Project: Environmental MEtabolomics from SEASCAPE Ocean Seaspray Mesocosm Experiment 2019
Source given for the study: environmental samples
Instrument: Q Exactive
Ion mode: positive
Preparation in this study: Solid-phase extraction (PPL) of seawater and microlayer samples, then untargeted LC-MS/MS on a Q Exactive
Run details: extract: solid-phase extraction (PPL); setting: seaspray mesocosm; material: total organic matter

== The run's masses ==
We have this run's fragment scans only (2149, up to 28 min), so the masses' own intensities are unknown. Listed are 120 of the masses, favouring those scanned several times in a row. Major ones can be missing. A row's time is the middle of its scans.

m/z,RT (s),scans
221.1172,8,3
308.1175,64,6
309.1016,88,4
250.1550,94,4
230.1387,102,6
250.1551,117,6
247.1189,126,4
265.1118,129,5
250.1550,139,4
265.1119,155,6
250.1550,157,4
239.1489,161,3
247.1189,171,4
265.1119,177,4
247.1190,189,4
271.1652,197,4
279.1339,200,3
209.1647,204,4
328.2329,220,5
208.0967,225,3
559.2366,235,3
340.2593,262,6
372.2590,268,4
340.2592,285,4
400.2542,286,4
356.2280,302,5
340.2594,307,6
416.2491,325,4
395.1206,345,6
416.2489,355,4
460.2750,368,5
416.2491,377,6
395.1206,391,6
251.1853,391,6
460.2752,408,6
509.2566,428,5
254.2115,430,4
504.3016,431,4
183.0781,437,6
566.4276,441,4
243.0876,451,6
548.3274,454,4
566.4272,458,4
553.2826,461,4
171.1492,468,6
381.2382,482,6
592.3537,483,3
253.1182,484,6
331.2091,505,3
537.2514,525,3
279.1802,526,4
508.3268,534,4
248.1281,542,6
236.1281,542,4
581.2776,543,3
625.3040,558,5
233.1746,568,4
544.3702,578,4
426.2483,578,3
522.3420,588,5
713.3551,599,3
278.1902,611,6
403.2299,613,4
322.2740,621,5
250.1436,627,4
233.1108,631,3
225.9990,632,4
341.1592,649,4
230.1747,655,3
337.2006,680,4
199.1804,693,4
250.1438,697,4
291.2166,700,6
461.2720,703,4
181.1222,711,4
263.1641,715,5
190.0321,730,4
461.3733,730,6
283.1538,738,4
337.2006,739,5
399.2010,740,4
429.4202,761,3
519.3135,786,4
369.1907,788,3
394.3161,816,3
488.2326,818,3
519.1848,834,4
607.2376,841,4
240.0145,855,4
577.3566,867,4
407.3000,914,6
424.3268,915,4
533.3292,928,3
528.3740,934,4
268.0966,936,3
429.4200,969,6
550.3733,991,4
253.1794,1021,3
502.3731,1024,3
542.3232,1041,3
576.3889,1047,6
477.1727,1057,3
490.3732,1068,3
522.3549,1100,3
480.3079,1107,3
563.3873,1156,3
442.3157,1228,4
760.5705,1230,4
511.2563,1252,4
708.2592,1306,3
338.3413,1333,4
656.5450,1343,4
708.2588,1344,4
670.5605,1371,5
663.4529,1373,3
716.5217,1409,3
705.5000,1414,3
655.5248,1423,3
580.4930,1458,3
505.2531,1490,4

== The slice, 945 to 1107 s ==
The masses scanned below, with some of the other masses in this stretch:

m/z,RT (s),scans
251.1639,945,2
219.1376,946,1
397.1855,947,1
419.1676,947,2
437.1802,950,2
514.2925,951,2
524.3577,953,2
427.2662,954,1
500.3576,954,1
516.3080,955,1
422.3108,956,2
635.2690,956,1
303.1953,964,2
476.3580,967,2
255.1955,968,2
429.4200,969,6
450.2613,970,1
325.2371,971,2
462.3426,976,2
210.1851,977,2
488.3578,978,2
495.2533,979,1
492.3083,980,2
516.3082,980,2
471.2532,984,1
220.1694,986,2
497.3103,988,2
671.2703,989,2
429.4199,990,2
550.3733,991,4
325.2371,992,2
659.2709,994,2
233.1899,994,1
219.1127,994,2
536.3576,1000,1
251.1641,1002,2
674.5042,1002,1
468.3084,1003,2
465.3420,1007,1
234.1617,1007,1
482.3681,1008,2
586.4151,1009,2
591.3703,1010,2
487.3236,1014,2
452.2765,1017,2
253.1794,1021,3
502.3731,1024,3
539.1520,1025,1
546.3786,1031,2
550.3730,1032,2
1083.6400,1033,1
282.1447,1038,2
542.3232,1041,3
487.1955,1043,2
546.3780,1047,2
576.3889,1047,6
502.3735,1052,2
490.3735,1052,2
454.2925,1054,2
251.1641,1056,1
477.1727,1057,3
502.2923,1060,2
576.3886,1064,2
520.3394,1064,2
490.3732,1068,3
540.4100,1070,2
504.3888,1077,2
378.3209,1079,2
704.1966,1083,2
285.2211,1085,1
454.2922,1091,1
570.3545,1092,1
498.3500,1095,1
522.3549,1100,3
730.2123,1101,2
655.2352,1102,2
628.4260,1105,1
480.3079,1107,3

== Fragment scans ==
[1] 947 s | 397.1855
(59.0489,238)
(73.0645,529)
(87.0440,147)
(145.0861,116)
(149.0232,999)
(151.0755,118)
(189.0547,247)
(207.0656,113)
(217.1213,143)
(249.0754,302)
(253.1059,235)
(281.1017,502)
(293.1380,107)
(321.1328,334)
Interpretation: Likely formula C20H28O8 ([M+H]+, ion C20H29O8+).
Assigned peaks: m/z 59.0489 C3H7O+ | m/z 73.0645 C4H9O+ | m/z 87.0440 C4H7O2+ | m/z 145.0861 C7H13O3+ | m/z 149.0232 C8H5O3+ | m/z 151.0755 C9H11O2+ | m/z 189.0547 C11H9O3+ | m/z 207.0656 C11H11O4+ | m/z 217.1213 C14H17O2+ | m/z 249.0754 C13H13O5+ | m/z 253.1059 C13H17O5+ | m/z 281.1017 C14H17O6+ | m/z 293.1380 C16H21O5+ | m/z 321.1328 C17H21O6+ (loss of C3H8O2)

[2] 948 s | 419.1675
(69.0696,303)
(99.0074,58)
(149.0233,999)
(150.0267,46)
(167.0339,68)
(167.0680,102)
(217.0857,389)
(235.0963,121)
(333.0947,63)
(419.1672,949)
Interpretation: Appears at about the same time as scan 1, and together they fit one molecule, C20H28O8, as [M+H]+ there and [M+Na]+ here. The ion is then C20H28NaO8+.
Assigned peaks: m/z 69.0696 C5H9+ | m/z 99.0074 C4H3O3+ | m/z 149.0233 C8H5O3+ | m/z 167.0339 C8H7O4+ | m/z 167.0680 C7H12NaO3+ | m/z 217.0857 C13H13O3+ | m/z 235.0963 C13H15O4+ | m/z 333.0947 C15H18NaO7+ (loss of C5H10O) | m/z 419.1672 precursor

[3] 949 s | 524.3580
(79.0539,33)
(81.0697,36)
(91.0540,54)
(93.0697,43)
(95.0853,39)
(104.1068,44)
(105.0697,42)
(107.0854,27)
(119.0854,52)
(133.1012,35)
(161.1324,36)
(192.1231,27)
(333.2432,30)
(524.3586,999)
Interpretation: Ion formula C29H50NO7+; adduct and structure open.
Assigned peaks: m/z 79.0539 C6H7+ | m/z 81.0697 C6H9+ | m/z 91.0540 C7H7+ | m/z 93.0697 C7H9+ | m/z 95.0853 C7H11+ | m/z 104.1068 C5H14NO+ | m/z 105.0697 C8H9+ | m/z 107.0854 C8H11+ | m/z 119.0854 C9H11+ | m/z 133.1012 C10H13+ | m/z 161.1324 C12H17+ | m/z 192.1231 C8H18NO4+ | m/z 333.2432 C21H33O3+ | m/z 524.3586 precursor

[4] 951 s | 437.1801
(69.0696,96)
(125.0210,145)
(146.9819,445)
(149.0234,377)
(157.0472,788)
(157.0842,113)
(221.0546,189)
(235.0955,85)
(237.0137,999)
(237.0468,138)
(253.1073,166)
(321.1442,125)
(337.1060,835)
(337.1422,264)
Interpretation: Ion formula C22H29O9+; adduct and structure open. This scan alone may not settle the call. Some main peaks are unassigned, so the spectrum may be mixed.

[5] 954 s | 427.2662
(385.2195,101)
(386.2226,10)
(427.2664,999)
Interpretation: Likely formula C21H40O7 ([M+Na]+, ion C21H40NaO7+). This ion alone may not settle the call.
Assigned peaks: m/z 385.2195 C18H34NaO7+ (loss of C3H6) | m/z 427.2664 precursor

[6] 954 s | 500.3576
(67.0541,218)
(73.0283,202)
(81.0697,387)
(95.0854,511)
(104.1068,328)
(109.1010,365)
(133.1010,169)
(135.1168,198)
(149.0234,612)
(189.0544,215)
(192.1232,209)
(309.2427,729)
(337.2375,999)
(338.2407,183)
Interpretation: Best ion formula, uncertain: C27H50NO7+.
Assigned peaks: m/z 67.0541 C5H7+ | m/z 73.0283 C3H5O2+ | m/z 81.0697 C6H9+ | m/z 95.0854 C7H11+ | m/z 104.1068 C5H14NO+ | m/z 109.1010 C8H13+ | m/z 133.1010 C10H13+ | m/z 135.1168 C10H15+ | m/z 149.0234 C8H5O3+ | m/z 189.0544 C11H9O3+ | m/z 192.1232 C8H18NO4+ | m/z 309.2427 C19H33O3+ | m/z 337.2375 C20H33O4+

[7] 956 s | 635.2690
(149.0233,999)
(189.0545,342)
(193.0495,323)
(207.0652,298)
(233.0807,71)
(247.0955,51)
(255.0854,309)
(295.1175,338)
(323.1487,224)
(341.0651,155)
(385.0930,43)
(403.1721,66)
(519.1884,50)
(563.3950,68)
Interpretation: Likely formula C32H42O13 ([M+H]+, ion C32H43O13+). This ion alone may not settle the call.
Assigned peaks: m/z 149.0233 C8H5O3+ | m/z 189.0545 C11H9O3+ | m/z 193.0495 C10H9O4+ | m/z 207.0652 C11H11O4+ | m/z 233.0807 C13H13O4+ | m/z 247.0955 C14H15O4+ | m/z 255.0854 C12H15O6+ | m/z 295.1175 C15H19O6+ | m/z 323.1487 C17H23O6+ | m/z 341.0651 C18H13O7+

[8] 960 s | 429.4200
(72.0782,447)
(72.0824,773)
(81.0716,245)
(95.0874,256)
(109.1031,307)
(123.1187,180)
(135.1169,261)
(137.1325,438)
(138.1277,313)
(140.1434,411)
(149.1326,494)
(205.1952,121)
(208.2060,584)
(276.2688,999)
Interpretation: Likely formula C29H52N2 ([M+H]+, ion C29H53N2+).
Ranked candidates for C29H52N2 [M+H]+: CC(C)=CCCC(C)=CCCC(C)=CCNCCCCNCC=C(C)CCC=C(C)C (in silico) 0.12 | CC(C)=CCNCCCCN(CC=C(C)C)CC1C(C)=CCC2C(C)(C)CCCC12C 0.09 | other 0.79
Assigned peaks: m/z 135.1169 C10H15+ | m/z 137.1325 C10H17+ | m/z 138.1277 C9H16N+ | m/z 140.1434 C9H18N+ | m/z 149.1326 C11H17+ | m/z 205.1952 C15H25+ | m/z 208.2060 C14H26N+ | m/z 276.2688 C19H34N+

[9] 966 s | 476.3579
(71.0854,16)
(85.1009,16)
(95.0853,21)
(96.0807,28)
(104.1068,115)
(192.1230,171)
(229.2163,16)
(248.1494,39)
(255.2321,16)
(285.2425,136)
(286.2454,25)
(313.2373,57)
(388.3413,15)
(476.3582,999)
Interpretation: Best ion formula, uncertain: C25H50NO7+.
Ranked candidates for C25H49NO7 [M+H]+: CCCCCCCCCCCCCC(=O)OCC(O)COCC(OCC[N+](C)(C)C)C(=O)[O-] (in silico) 0.15 | other 0.85
Assigned peaks: m/z 71.0854 C5H11+ | m/z 85.1009 C6H13+ | m/z 95.0853 C7H11+ | m/z 96.0807 C6H10N+ | m/z 104.1068 C5H14NO+ | m/z 192.1230 C8H18NO4+ | m/z 229.2163 C14H29O2+ | m/z 248.1494 C11H22NO5+ | m/z 255.2321 C16H31O2+ | m/z 285.2425 C17H33O3+ | m/z 313.2373 C18H33O4+ | m/z 388.3413 C22H46NO4+ (loss of C3H4O3) | m/z 476.3582 precursor

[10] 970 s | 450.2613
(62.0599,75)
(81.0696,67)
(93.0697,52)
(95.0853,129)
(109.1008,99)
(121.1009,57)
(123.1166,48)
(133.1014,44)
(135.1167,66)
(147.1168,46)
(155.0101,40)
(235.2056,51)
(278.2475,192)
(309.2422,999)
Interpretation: LPE 16:2, C21H40NO7P, [M+H]+; lysophosphatidylethanolamine by its class-specific fragments. Double-bond position and branching are not determined.
Assigned peaks: m/z 62.0599 C2H8NO+ | m/z 81.0696 C6H9+ | m/z 93.0697 C7H9+ | m/z 95.0853 C7H11+ | m/z 109.1008 C8H13+ | m/z 121.1009 C9H13+ | m/z 123.1166 C9H15+ | m/z 133.1014 C10H13+ | m/z 135.1167 C10H15+ | m/z 147.1168 C11H15+ | m/z 155.0101 C3H8O5P+ | m/z 235.2056 C16H27O+ | m/z 278.2475 C18H32NO+ | m/z 309.2422 C19H33O3+

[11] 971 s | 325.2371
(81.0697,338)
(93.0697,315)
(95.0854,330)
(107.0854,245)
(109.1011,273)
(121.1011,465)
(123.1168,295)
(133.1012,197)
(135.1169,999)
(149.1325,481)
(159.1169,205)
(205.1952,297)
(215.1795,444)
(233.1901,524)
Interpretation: Likely the lipid MG 16:3 (C19H32O4, [M+H]+).
Assigned peaks: m/z 81.0697 C6H9+ | m/z 93.0697 C7H9+ | m/z 95.0854 C7H11+ | m/z 107.0854 C8H11+ | m/z 109.1011 C8H13+ | m/z 121.1011 C9H13+ | m/z 123.1168 C9H15+ | m/z 133.1012 C10H13+ | m/z 135.1169 C10H15+ | m/z 149.1325 C11H17+ | m/z 159.1169 C12H15+ | m/z 205.1952 C15H25+ | m/z 215.1795 C16H23+ | m/z 233.1901 C16H25O+ (loss of C3H8O3)

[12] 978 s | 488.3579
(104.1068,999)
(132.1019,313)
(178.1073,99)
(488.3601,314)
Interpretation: Ion formula C26H50NO7+; adduct and structure open.
Assigned peaks: m/z 104.1068 C5H14NO+ | m/z 132.1019 C6H14NO2+ | m/z 178.1073 C7H16NO4+ | m/z 488.3601 precursor

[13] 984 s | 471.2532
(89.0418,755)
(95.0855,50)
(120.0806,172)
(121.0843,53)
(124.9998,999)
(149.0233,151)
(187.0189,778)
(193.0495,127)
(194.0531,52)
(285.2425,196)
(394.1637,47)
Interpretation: By mass alone: 120.0806 C8H10N+, 95.0855 C7H11+. No formula scored well. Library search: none.

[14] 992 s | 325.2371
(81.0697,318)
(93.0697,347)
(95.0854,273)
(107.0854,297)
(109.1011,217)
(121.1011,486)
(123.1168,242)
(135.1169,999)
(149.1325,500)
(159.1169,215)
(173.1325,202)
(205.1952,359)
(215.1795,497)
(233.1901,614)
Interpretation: Likely the lipid MG 16:3 (C19H32O4, [M+H]+).
Assigned peaks: m/z 81.0697 C6H9+ | m/z 93.0697 C7H9+ | m/z 95.0854 C7H11+ | m/z 107.0854 C8H11+ | m/z 109.1011 C8H13+ | m/z 121.1011 C9H13+ | m/z 123.1168 C9H15+ | m/z 135.1169 C10H15+ | m/z 149.1325 C11H17+ | m/z 159.1169 C12H15+ | m/z 173.1325 C13H17+ | m/z 205.1952 C15H25+ | m/z 215.1795 C16H23+ | m/z 233.1901 C16H25O+ (loss of C3H8O3)

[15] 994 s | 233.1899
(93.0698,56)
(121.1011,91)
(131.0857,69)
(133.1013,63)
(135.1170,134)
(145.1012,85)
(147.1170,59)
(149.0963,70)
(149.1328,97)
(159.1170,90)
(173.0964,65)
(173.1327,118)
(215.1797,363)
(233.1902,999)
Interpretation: Ion formula C16H25O+; adduct and structure open.
Assigned peaks: m/z 93.0698 C7H9+ | m/z 121.1011 C9H13+ | m/z 131.0857 C10H11+ | m/z 133.1013 C10H13+ | m/z 135.1170 C10H15+ (loss of C6H10O) | m/z 145.1012 C11H13+ (loss of C5H12O) | m/z 147.1170 C11H15+ (loss of C5H10O) | m/z 149.0963 C10H13O+ (loss of C6H12) | m/z 149.1328 C11H17+ (loss of C5H8O) | m/z 159.1170 C12H15+ (loss of C4H10O) | m/z 173.1327 C13H17+ (loss of C3H8O) | m/z 215.1797 C16H23+ (loss of H2O) | m/z 233.1902 precursor

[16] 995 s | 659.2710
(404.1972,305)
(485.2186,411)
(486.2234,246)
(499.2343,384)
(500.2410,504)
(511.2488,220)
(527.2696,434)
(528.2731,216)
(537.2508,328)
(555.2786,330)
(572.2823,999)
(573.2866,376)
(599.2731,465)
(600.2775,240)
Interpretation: Best ion formula, uncertain: C35H39N4O9+. This scan alone may not settle the call.

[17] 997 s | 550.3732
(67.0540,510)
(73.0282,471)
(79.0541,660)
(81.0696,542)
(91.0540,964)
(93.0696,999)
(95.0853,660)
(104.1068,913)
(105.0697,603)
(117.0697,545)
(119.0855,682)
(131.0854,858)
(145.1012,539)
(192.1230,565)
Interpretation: Best ion formula, uncertain: C31H52NO7+. This scan alone may not settle the call.
Assigned peaks: m/z 67.0540 C5H7+ | m/z 73.0282 C3H5O2+ | m/z 79.0541 C6H7+ | m/z 81.0696 C6H9+ | m/z 91.0540 C7H7+ | m/z 93.0696 C7H9+ | m/z 95.0853 C7H11+ | m/z 104.1068 C5H14NO+ | m/z 105.0697 C8H9+ | m/z 117.0697 C9H9+ | m/z 119.0855 C9H11+ | m/z 131.0854 C10H11+ | m/z 145.1012 C11H13+ | m/z 192.1230 C8H18NO4+

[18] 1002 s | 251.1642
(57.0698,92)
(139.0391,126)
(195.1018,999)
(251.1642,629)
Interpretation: Tentatively 3,5-Di-Tert-Butyl-4-Hydroxybenzoic Acid, CC(C)(C)c1cc(C(=O)O)cc(C(C)(C)C)c1O (C15H22O3, [M+H]+). Class: Benzene and substituted derivatives.
Ranked candidates for C15H22O3 [M+H]+: 3,5-Di-Tert-Butyl-4-Hydroxybenzoic Acid, CC(C)(C)c1cc(C(=O)O)cc(C(C)(C)C)c1O 0.57 | other 0.43
Assigned peaks: m/z 57.0698 C4H9+ | m/z 139.0391 C7H7O3+ | m/z 195.1018 C11H15O3+ (loss of C4H8) | m/z 251.1642 precursor

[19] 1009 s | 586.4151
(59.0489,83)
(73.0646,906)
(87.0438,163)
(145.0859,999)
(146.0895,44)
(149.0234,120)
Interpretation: Likely formula C28H56O11 ([M+NH4]+, ion C28H60NO11+).
Assigned peaks: m/z 59.0489 C3H7O+ | m/z 73.0646 C4H9O+ | m/z 87.0438 C4H7O2+ | m/z 145.0859 C7H13O3+ | m/z 149.0234 C8H5O3+

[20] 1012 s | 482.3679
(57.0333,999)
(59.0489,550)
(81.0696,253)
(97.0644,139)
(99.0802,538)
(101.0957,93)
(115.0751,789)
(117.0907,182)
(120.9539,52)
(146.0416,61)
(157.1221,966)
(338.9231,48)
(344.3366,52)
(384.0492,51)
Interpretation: Likely formula C24H48O8 ([M+NH4]+, ion C24H52NO8+). Class: Organooxygen compounds.
Ranked candidates for C24H48O8 [M+NH4]+: C=CCOCC(C)OCC(C)OCC(C)OCC(C)OCC(C)OCC(C)OCC(C)O (in silico) 0.22 | other 0.78
Assigned peaks: m/z 57.0333 C3H5O+ | m/z 59.0489 C3H7O+ | m/z 81.0696 C6H9+ | m/z 97.0644 C6H9O+ | m/z 99.0802 C6H11O+ | m/z 101.0957 C6H13O+ | m/z 115.0751 C6H11O2+ | m/z 117.0907 C6H13O2+ | m/z 157.1221 C9H17O2+

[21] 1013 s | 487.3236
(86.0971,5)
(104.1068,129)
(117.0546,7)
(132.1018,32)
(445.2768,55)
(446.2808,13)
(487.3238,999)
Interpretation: Ion formula C24H48NaO8+; adduct and structure open. This scan alone may not settle the call.

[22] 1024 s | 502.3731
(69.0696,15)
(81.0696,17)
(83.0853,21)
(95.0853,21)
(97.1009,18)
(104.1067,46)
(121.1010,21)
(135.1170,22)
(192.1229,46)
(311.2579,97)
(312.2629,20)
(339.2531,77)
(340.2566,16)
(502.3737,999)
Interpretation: Candidate ion formulas, none certain: C27H52NO7+ 0.84. Under C27H52NO7+: peaks explained: 339.2531 C20H35O4+, 311.2579 C19H35O3+, 192.1229 C8H18NO4+, 135.1170 C10H15+, 121.1010 C9H13+, 104.1067 C5H14NO+, 97.1009 C7H13+, 95.0853 C7H11+, 83.0853 C6H11+, 81.0696 C6H9+, 69.0696 C5H9+. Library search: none.

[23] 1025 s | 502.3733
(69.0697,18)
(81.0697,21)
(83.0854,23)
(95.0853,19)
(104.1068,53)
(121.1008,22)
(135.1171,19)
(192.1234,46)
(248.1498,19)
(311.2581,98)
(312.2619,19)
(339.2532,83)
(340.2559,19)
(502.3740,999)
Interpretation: Best ion formula, uncertain: C27H52NO7+. The call may need more than this one scan.
Assigned peaks: m/z 69.0697 C5H9+ | m/z 81.0697 C6H9+ | m/z 83.0854 C6H11+ | m/z 95.0853 C7H11+ | m/z 121.1008 C9H13+ | m/z 135.1171 C10H15+ | m/z 192.1234 C8H18NO4+ | m/z 248.1498 C11H22NO5+ | m/z 311.2581 C19H35O3+ | m/z 339.2532 C20H35O4+ | m/z 502.3740 precursor

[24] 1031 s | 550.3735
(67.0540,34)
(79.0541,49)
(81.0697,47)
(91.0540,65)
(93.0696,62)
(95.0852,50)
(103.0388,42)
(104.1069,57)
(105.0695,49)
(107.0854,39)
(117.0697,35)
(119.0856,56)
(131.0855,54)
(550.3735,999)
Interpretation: Candidate ion formulas, none certain: C31H52NO7+ 0.87. Under C31H52NO7+: peaks explained: 131.0855 C10H11+, 119.0856 C9H11+, 117.0697 C9H9+, 107.0854 C8H11+, 105.0695 C8H9+, 104.1069 C5H14NO+, 103.0388 C4H7O3+, 95.0852 C7H11+, 93.0696 C7H9+, 91.0540 C7H7+, 81.0697 C6H9+, 79.0541 C6H7+, 67.0540 C5H7+. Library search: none.

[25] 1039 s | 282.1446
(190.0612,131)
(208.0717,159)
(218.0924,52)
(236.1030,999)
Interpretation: Tentatively CCOC(=O)C(=CNc1cc(C)nn1C)C(=O)OCC (C13H19N3O4, [M+H]+).
Ranked candidates for C13H19N3O4 [M+H]+: CCOC(=O)C(=CNc1cc(C)nn1C)C(=O)OCC 0.52 | CCOC(=O)C(=CNc1ccnn1CC)C(=O)OCC 0.06 | CCOC(=O)Nc1cc(NC(=O)OCC)c(C)nc1C 0.05 | other 0.37
Assigned peaks: m/z 208.0717 C9H10N3O3+ (loss of C4H10O) | m/z 218.0924 C11H12N3O2+ | m/z 236.1030 C11H14N3O3+ (loss of C2H6O)

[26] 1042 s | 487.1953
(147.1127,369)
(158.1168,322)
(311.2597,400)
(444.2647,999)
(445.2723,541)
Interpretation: Ion formula C26H31O9+; adduct and structure open. This scan alone may not settle the call.

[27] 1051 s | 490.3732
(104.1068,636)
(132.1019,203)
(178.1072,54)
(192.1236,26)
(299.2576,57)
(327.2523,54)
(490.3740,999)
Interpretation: [M+H]+ of C26H51NO7; probably LDGCC 16:0, CCCCCCCCCCCCCCCC(=O)OCC(O)COC(OCC[N+](C)(C)C)C(=O)[O-] or a near isomer.
Assigned peaks: m/z 104.1068 C5H14NO+ | m/z 132.1019 C6H14NO2+ | m/z 178.1072 C7H16NO4+ | m/z 192.1236 C8H18NO4+ | m/z 299.2576 C18H35O3+ | m/z 327.2523 C19H35O4+ | m/z 490.3740 precursor

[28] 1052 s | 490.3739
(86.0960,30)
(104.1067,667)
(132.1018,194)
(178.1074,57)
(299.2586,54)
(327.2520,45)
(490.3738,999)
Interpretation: [M+H]+ of C26H51NO7; probably LDGCC 16:0, CCCCCCCCCCCCCCCC(=O)OCC(O)COC(OCC[N+](C)(C)C)C(=O)[O-] or a near isomer.
Assigned peaks: m/z 86.0960 C5H12N+ | m/z 104.1067 C5H14NO+ | m/z 132.1018 C6H14NO2+ | m/z 178.1074 C7H16NO4+ | m/z 299.2586 C18H35O3+ | m/z 327.2520 C19H35O4+ | m/z 490.3738 precursor

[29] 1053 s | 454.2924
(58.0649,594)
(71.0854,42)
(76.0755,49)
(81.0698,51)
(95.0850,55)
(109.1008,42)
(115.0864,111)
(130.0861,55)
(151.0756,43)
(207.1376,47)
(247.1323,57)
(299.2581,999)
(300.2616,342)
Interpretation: Likely formula C21H44NO7P ([M+H]+, ion C21H45NO7P+). Class: Glycerophospholipids.
Ranked candidates for C21H44NO7P [M+H]+: CCC(C)CCCCCCCCCCC(=O)OCC(O)COP(=O)(O)OCCNC 0.14 | CCCCCCCCCCCCCCC(=O)OCC(O)COP(=O)(O)OCCNC (in silico) 0.12 | other 0.74
Assigned peaks: m/z 58.0649 C3H8N+ | m/z 71.0854 C5H11+ | m/z 76.0755 C3H10NO+ | m/z 81.0698 C6H9+ | m/z 95.0850 C7H11+ | m/z 109.1008 C8H13+ | m/z 130.0861 C6H12NO2+ | m/z 151.0756 C9H11O2+ | m/z 207.1376 C13H19O2+ | m/z 247.1323 C15H19O3+ | m/z 299.2581 C18H35O3+

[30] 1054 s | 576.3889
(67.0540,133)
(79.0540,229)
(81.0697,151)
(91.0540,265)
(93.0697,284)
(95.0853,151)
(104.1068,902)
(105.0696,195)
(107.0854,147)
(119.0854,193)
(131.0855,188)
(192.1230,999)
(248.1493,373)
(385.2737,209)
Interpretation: Best ion formula, uncertain: C33H54NO7+.
Assigned peaks: m/z 67.0540 C5H7+ | m/z 79.0540 C6H7+ | m/z 81.0697 C6H9+ | m/z 91.0540 C7H7+ | m/z 93.0697 C7H9+ | m/z 95.0853 C7H11+ | m/z 104.1068 C5H14NO+ | m/z 105.0696 C8H9+ | m/z 107.0854 C8H11+ | m/z 119.0854 C9H11+ | m/z 131.0855 C10H11+ | m/z 192.1230 C8H18NO4+ | m/z 248.1493 C11H22NO5+ | m/z 385.2737 C25H37O3+

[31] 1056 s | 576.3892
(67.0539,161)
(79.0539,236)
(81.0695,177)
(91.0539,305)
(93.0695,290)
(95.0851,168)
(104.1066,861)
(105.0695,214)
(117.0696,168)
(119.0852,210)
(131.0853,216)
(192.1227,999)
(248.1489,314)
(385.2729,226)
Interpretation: Best ion formula, uncertain: C33H54NO7+.
Assigned peaks: m/z 67.0539 C5H7+ | m/z 79.0539 C6H7+ | m/z 81.0695 C6H9+ | m/z 91.0539 C7H7+ | m/z 93.0695 C7H9+ | m/z 95.0851 C7H11+ | m/z 104.1066 C5H14NO+ | m/z 105.0695 C8H9+ | m/z 117.0696 C9H9+ | m/z 119.0852 C9H11+ | m/z 131.0853 C10H11+ | m/z 192.1227 C8H18NO4+ | m/z 248.1489 C11H22NO5+ | m/z 385.2729 C25H37O3+

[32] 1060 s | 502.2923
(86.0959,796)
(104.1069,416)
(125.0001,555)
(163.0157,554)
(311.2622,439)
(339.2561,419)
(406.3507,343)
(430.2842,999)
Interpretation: Best ion formula, uncertain: C25H45NO7P+. This scan alone may not settle the call.
Assigned peaks: m/z 86.0959 C5H12N+ | m/z 104.1069 C5H14NO+ | m/z 125.0001 C2H6O4P+ | m/z 163.0157 C5H8O4P+ | m/z 339.2561 C23H33NO+•

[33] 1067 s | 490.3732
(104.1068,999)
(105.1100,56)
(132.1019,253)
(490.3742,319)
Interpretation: [M+H]+ of C26H51NO7; probably LDGCC 16:0, CCCCCCCCCCCCCCCC(=O)OCC(O)COC(OCC[N+](C)(C)C)C(=O)[O-] or a near isomer.
Assigned peaks: m/z 104.1068 C5H14NO+ | m/z 132.1019 C6H14NO2+ | m/z 490.3742 precursor

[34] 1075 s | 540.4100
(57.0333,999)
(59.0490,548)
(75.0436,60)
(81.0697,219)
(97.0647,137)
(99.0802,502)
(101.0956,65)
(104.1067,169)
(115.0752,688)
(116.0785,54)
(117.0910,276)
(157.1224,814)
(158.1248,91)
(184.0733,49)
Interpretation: Likely formula C27H54O9 ([M+NH4]+, ion C27H58NO9+).
Ranked candidates for C27H54O9 [M+NH4]+: C=CCOCC(C)OCC(C)OCC(C)OCC(C)OCC(C)OCC(C)OCC(C)OCC(C)O (in silico) 0.19 | C=CCOC(C)COC(C)COC(C)COC(C)COC(C)COC(C)COC(C)COC(C)CO (in silico) 0.03 | other 0.78
Assigned peaks: m/z 57.0333 C3H5O+ | m/z 59.0490 C3H7O+ | m/z 75.0436 C3H7O2+ | m/z 81.0697 C6H9+ | m/z 97.0647 C6H9O+ | m/z 99.0802 C6H11O+ | m/z 101.0956 C6H13O+ | m/z 115.0752 C6H11O2+ | m/z 117.0910 C6H13O2+ | m/z 157.1224 C9H17O2+

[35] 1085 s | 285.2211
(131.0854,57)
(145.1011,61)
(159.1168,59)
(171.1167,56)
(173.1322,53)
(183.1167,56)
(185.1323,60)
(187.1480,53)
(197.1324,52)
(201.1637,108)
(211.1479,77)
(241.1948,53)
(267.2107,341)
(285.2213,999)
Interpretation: A weak lead: FA 20:5, C20H30O2, [M+H-H2O]+.
Assigned peaks: m/z 131.0854 C10H11+ | m/z 145.1011 C11H13+ | m/z 159.1168 C12H15+ | m/z 171.1167 C13H15+ | m/z 173.1322 C13H17+ | m/z 183.1167 C14H15+ | m/z 185.1323 C14H17+ | m/z 187.1480 C14H19+ (loss of C6H10O) | m/z 197.1324 C15H17+ (loss of C5H12O) | m/z 201.1637 C15H21+ (loss of C5H8O) | m/z 211.1479 C16H19+ (loss of C4H10O) | m/z 241.1948 C18H25+ (loss of C2H4O) | m/z 267.2107 C20H27+ (loss of H2O) | m/z 285.2213 precursor

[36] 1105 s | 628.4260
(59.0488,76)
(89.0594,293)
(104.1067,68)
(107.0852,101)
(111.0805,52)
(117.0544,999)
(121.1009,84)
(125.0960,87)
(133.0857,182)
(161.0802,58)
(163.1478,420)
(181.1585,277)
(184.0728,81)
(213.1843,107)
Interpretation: By mass alone: 163.1478 C12H19+, 133.0857 C6H13O3+, 125.0960 C8H13O+, 121.1009 C9H13+, 117.0544 C5H9O3+, 111.0805 C7H11O+, 107.0852 C8H11+, 104.1067 C5H14NO+, 89.0594 C4H9O2+, 59.0488 C3H7O+. Candidate ion formulas, none certain: C30H62NO12+ 0.38. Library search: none.

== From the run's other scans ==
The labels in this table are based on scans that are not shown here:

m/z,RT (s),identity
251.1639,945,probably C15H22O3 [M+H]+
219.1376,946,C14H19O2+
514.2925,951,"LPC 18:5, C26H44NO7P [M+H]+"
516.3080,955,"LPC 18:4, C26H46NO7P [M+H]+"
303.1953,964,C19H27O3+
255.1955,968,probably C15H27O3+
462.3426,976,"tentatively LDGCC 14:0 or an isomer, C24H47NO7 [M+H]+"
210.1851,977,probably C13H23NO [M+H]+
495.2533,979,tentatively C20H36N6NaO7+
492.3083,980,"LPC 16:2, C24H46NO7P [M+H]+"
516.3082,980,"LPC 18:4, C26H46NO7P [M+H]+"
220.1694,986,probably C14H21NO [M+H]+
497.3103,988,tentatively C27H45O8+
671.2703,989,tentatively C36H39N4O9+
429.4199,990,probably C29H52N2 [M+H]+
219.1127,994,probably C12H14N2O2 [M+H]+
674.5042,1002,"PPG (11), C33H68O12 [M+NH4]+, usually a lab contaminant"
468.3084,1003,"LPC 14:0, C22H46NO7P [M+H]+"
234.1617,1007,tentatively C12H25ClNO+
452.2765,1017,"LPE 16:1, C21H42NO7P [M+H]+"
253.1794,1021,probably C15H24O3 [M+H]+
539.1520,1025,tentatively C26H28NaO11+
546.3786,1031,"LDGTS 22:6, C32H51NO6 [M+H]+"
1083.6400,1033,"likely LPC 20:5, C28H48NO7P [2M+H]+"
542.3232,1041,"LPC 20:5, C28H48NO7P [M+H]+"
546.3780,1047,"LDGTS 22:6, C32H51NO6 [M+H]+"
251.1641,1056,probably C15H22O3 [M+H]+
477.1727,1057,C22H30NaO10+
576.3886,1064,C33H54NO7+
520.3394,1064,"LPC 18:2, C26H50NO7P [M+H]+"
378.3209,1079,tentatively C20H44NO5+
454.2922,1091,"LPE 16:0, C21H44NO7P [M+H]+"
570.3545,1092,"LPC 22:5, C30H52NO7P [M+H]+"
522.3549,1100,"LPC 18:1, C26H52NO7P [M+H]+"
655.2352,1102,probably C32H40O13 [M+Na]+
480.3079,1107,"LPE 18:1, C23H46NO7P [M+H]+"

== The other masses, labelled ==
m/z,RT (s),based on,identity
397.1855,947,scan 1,probably C20H28O8 [M+H]+
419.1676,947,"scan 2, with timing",probably [M+Na]+ of the molecule that gives 397.1855 (C20H28O8)
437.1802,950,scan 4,probably C22H29O9+ (the spectrum may be mixed)
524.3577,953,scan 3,C29H50NO7+
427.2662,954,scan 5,probably C21H40O7 [M+Na]+
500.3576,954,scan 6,tentatively C27H50NO7+
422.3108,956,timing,probably [M+NH4]+ of the molecule that gives 427.2662 (C21H40O7)
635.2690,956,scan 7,probably C32H42O13 [M+H]+
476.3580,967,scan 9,tentatively C25H50NO7+
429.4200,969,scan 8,probably C29H52N2 [M+H]+
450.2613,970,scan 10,"LPE 16:2, C21H40NO7P [M+H]+"
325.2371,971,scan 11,"likely MG 16:3, C19H32O4 [M+H]+"
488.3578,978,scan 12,C26H50NO7+
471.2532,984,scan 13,not assigned
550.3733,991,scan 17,tentatively C31H52NO7+
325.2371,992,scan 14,"likely MG 16:3, C19H32O4 [M+H]+"
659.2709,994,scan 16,tentatively C35H39N4O9+
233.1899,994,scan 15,C16H25O+
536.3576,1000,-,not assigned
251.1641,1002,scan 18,"tentatively 3,5-Di-Tert-Butyl-4-Hydroxybenzoic Acid, C15H22O3 [M+H]+, usually a lab contaminant"
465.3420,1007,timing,probably [M+H]+ of the molecule that gives 482.3681 (C24H48O8)
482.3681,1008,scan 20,probably C24H48O8 [M+NH4]+
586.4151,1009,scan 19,probably C28H56O11 [M+NH4]+
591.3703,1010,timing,probably [M+Na]+ of the molecule that gives 586.4151 (C28H56O11)
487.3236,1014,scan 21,probably C24H48NaO8+
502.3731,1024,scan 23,tentatively C27H52NO7+
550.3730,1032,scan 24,not assigned
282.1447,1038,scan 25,"tentatively CCOC(=O)C(=CNc1cc(C)nn1C)C(=O)OCC, C13H19N3O4 [M+H]+"
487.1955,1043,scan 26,probably C26H31O9+
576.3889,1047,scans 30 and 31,tentatively C33H54NO7+
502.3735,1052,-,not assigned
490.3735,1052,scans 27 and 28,"likely LDGCC 16:0 or an isomer, C26H51NO7 [M+H]+"
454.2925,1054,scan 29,probably C21H44NO7P [M+H]+
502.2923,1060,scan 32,tentatively C25H45NO7P+
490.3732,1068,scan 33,"likely LDGCC 16:0 or an isomer, C26H51NO7 [M+H]+"
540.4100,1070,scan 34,probably C27H54O9 [M+NH4]+
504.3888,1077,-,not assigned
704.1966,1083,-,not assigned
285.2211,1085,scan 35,"tentatively FA 20:5, C20H30O2 [M+H-H2O]+"
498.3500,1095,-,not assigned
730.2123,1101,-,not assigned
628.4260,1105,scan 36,not assigned

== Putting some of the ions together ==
- At 947 s, 2 masses probably come from one molecule, C20H28O8: 397.1855 [M+H]+ and 419.1676 [M+Na]+.
- At 954 s, 2 masses probably come from one molecule, C21H40O7: 427.2662 [M+Na]+ and 422.3108 [M+NH4]+.
- At 1008 s, 2 masses probably come from one molecule, C24H48O8: 482.3681 [M+NH4]+ and 465.3420 [M+H]+.
- At 1009 s, 2 masses probably come from one molecule, C28H56O11: 586.4151 [M+NH4]+ and 591.3703 [M+Na]+.